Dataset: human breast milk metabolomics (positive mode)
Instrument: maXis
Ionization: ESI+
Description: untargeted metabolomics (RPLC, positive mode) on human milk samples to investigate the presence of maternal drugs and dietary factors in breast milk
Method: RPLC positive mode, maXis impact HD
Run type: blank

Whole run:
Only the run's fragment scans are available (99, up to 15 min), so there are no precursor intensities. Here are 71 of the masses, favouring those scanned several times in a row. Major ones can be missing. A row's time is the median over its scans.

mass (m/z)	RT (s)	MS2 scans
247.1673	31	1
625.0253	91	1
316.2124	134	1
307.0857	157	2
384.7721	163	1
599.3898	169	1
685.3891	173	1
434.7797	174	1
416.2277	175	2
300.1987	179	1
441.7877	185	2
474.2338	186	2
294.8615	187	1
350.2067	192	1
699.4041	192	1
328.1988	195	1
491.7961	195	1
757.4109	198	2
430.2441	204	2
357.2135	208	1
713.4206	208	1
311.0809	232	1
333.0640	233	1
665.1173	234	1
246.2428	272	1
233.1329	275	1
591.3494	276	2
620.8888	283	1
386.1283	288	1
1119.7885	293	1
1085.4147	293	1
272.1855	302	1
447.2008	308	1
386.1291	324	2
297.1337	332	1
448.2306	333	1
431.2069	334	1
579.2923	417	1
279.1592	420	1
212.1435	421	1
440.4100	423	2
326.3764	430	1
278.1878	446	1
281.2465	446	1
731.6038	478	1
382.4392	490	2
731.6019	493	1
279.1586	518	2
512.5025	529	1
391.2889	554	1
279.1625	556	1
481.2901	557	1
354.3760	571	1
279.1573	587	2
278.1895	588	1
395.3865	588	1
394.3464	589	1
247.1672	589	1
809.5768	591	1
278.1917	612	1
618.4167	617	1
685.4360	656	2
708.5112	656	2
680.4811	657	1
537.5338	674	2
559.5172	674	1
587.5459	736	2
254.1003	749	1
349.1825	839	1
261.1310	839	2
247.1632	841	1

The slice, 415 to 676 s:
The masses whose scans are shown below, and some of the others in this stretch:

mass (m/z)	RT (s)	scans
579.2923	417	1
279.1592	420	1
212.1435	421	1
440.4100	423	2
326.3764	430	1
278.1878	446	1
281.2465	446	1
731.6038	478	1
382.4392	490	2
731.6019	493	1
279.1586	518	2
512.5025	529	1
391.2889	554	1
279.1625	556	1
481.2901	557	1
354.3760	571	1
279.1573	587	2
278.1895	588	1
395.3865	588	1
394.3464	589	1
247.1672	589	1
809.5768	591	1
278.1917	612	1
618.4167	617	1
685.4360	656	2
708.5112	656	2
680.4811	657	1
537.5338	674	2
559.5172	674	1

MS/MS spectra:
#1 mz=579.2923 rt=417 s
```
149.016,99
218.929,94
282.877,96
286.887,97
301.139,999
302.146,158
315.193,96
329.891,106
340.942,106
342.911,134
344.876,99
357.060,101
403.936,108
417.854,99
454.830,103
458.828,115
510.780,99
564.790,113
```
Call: The ion is C32H44NaO8+. This ion alone may not settle the call.

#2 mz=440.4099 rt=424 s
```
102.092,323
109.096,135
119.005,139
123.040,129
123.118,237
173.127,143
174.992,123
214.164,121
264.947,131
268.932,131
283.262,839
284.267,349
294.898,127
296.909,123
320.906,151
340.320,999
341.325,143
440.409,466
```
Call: The ion is C27H54NO3+. This scan alone may not settle the call. Much of the strong signal is not assigned to this ion.

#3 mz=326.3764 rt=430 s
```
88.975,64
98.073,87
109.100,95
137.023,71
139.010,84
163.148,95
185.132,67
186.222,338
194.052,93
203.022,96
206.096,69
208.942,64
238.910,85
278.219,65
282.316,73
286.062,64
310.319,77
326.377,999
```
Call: Ion formula probably C22H48N+. This scan alone may not settle the call.

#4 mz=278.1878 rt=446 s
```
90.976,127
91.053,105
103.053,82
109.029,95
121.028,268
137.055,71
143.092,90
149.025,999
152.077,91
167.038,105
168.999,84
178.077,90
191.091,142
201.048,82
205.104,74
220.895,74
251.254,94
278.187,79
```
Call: Ion formula probably C20H24N+. This scan alone may not settle the call.

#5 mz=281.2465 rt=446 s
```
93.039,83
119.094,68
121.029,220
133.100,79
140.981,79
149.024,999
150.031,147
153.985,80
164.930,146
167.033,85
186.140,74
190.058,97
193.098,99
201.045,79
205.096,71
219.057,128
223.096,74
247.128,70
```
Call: Ion formula probably C18H33O2+. This scan alone may not settle the call. Much of the strong signal is not assigned to this ion.

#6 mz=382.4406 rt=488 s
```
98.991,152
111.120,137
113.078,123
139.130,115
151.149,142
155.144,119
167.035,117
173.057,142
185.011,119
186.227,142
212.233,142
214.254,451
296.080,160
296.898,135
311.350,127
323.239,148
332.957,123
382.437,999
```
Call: Ion formula probably C26H56N+. Much of the strong signal is not assigned to this ion.

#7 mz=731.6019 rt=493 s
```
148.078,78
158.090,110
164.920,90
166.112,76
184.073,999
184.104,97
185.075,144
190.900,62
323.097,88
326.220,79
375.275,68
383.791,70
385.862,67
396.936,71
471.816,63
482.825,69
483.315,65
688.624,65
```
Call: Ion formula probably C41H84N2O6P+. Confidence 0.58.
Peaks:
184.073: C5H15NO4P+

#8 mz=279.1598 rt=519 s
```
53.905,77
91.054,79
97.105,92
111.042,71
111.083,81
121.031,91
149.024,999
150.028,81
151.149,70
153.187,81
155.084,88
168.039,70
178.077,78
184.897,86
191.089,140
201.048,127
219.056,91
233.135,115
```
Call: Likely formula C16H22O4 ([M+H]+, ion C16H23O4+). Confidence 0.91.
Peaks:
151.149: C11H19+
149.024: C8H5O3+
91.054: C7H7+
Ranked candidates for C16H22O4 [M+H]+:
Octyl hydrogen phthalate, CCCCCCCCOC(=O)c1ccccc1C(=O)O, p=10%
Dibutyl phthalate, CCCCOC(=O)c1ccccc1C(=O)OCCCC, p=5%
Diisobutyl phthalate, CC(C)COC(=O)c1ccccc1C(=O)OCC(C)C, p=3%
something else, p=82%

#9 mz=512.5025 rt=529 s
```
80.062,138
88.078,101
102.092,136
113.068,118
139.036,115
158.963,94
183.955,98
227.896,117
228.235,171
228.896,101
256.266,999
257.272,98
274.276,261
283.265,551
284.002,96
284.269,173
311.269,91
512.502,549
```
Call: Ion formula probably C32H66NO3+. Confidence 0.57.
Peaks:
512.502: precursor
283.265: C18H35O2+
274.276: C16H36NO2+
256.266: C16H34NO+
102.092: C5H12NO+

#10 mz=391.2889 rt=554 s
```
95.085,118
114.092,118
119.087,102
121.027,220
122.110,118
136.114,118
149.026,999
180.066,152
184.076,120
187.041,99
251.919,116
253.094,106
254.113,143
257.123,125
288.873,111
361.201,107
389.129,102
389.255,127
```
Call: Ion formula probably C24H39O4+. This scan alone may not settle the call. Much of the strong signal is not assigned to this ion.

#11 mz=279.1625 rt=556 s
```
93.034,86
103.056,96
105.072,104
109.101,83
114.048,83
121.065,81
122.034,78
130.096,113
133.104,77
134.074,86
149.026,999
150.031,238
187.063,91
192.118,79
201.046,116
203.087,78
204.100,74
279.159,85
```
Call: The ion is C16H23O4+. This scan alone may not settle the call. Much of the strong signal is not assigned to this ion.

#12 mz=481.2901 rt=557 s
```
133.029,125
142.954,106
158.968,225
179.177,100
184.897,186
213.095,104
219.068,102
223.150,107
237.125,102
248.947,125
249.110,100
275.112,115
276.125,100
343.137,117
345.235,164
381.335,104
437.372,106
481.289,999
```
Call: Ion formula probably C28H43NaO3P+. This ion alone may not settle the call.

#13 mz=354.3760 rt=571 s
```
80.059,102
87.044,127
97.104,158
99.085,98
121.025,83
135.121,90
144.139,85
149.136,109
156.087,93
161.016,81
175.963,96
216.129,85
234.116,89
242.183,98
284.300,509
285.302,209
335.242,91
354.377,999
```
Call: Low-mass fragments fit 87.044 C4H7O2+. No confident formula. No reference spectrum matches.

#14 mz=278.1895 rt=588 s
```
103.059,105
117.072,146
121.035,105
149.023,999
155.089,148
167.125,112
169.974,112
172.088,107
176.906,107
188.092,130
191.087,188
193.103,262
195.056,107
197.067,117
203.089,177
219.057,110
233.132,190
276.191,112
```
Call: The ion is C20H24N+. This scan alone may not settle the call. Much of the strong signal is not assigned to this ion.

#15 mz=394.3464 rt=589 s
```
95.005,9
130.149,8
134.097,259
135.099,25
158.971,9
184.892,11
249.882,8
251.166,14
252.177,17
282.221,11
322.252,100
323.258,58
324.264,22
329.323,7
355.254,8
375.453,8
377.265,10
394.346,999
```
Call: Tentatively DODPA, CC(C)(C)CC(C)(C)c1ccc(Nc2ccc(C(C)(C)CC(C)(C)C)cc2)cc1 or a related isomer (C28H43N, [M+H]+). This scan alone may not settle the call. Confidence 0.54.
Peaks:
394.346: precursor
322.252: C23H32N+
282.221: C20H28N+
252.177: C18H22N+
134.097: C9H12N+
Ranked candidates for C28H43N [M+H]+:
DODPA, CC(C)(C)CC(C)(C)c1ccc(Nc2ccc(C(C)(C)CC(C)(C)C)cc2)cc1, p=47%
CCC(C)CC(C)(C)c1ccc(Nc2ccc(C(C)(C)CC(C)(C)C)cc2)cc1, p=6%
something else, p=47%

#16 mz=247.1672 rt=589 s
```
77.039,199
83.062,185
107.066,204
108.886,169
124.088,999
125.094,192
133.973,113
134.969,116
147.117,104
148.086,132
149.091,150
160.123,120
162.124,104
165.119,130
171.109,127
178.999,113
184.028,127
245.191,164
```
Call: Ion formula probably C12H19N6+.

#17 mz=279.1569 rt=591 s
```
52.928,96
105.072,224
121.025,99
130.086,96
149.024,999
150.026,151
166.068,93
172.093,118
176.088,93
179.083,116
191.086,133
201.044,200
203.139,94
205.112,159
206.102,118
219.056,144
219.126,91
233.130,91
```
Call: The ion is C16H23O4+. This scan alone may not settle the call.

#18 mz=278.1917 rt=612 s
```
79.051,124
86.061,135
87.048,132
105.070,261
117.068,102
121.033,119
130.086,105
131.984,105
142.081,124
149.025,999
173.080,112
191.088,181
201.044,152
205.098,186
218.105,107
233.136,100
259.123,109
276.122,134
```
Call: Ion formula probably C20H24N+. Much of the strong signal is not assigned to this ion.

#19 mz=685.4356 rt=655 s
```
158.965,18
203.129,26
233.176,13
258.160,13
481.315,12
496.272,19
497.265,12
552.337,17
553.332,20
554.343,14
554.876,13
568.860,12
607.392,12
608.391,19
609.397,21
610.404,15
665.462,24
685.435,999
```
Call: Ion formula probably C42H63NaO4P+. This ion alone may not settle the call.

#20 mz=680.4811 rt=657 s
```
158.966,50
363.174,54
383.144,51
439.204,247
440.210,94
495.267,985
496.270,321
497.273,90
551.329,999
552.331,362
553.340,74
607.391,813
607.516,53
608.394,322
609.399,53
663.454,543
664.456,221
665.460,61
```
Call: Ion formula probably C42H67NO4P+. Confidence 0.86.
Peaks:
663.454: C42H64O4P+
607.391: C38H56O4P+
553.340: C34H50O4P+
551.329: C34H48O4P+
495.267: C30H40O4P+
439.204: C26H32O4P+
383.144: C22H24O4P+

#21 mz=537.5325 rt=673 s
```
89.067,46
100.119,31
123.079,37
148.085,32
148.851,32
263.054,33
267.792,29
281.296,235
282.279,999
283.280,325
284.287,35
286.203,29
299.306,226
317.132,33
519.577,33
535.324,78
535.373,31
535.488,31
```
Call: Tentatively N-[2-(hexadecanoylamino)ethyl]hexadecanamide, CCCCCCCCCCCCCCCC(=O)NCCNC(=O)CCCCCCCCCCCCCCC or a related isomer (C34H68N2O2, [M+H]+). This scan alone may not settle the call. Confidence 0.70.
Peaks:
299.306: C18H39N2O+
282.279: C18H36NO+
281.296: C18H37N2+

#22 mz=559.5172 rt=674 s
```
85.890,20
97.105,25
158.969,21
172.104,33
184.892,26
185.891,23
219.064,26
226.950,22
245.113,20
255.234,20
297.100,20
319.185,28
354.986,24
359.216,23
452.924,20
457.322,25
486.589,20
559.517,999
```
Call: Appears at about the same time as scan 21, and together they fit one molecule, C34H68N2O2, as [M+H]+ there and [M+Na]+ here. That would make the ion C34H68N2NaO2+.

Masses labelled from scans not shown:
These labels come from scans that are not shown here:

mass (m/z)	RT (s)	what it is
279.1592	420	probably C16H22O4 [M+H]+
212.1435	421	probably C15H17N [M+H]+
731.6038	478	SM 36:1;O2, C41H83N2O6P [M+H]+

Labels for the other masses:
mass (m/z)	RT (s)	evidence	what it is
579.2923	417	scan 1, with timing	probably [2M+Na]+ of the molecule that gives 279.1592 (C16H22O4)
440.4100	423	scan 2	probably C27H54NO3+ (the spectrum may be mixed)
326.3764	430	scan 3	tentatively C22H48N+
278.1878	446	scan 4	tentatively C20H24N+
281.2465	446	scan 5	tentatively C18H33O2+ (the spectrum may be mixed)
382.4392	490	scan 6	tentatively C26H56N+ (the spectrum may be mixed)
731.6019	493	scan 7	tentatively C41H84N2O6P+
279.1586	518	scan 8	probably C16H22O4 [M+H]+
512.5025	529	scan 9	tentatively C32H66NO3+
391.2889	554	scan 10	tentatively C24H39O4+ (the spectrum may be mixed)
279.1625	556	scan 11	probably C16H23O4+ (the spectrum may be mixed)
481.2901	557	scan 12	tentatively C28H43NaO3P+
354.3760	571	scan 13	no label
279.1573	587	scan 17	probably C16H23O4+
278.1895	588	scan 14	probably C20H24N+ (the spectrum may be mixed)
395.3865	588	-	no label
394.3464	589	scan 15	tentatively DODPA or an isomer, C28H43N [M+H]+, usually a lab contaminant
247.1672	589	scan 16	tentatively C12H19N6+
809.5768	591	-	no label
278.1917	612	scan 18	tentatively C20H24N+ (the spectrum may be mixed)
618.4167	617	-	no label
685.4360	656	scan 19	tentatively C42H63NaO4P+
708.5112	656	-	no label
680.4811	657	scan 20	tentatively C42H67NO4P+
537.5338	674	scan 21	tentatively N-[2-(hexadecanoylamino)ethyl]hexadecanamide or an isomer, C34H68N2O2 [M+H]+, usually a lab contaminant
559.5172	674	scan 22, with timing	probably [M+Na]+ of the molecule that gives 537.5338 (tentatively N-[2-(hexadecanoylamino)ethyl]hexadecanamide or an isomer), usually a lab contaminant

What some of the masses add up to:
- At 420 s, 2 masses probably come from one molecule, C16H22O4: 279.1592 [M+H]+ and 579.2923 [2M+Na]+.
- At 674 s, 2 masses probably come from one molecule, tentatively N-[2-(hexadecanoylamino)ethyl]hexadecanamide or an isomer (C34H68N2O2), usually a lab contaminant: 537.5338 [M+H]+ and 559.5172 [M+Na]+.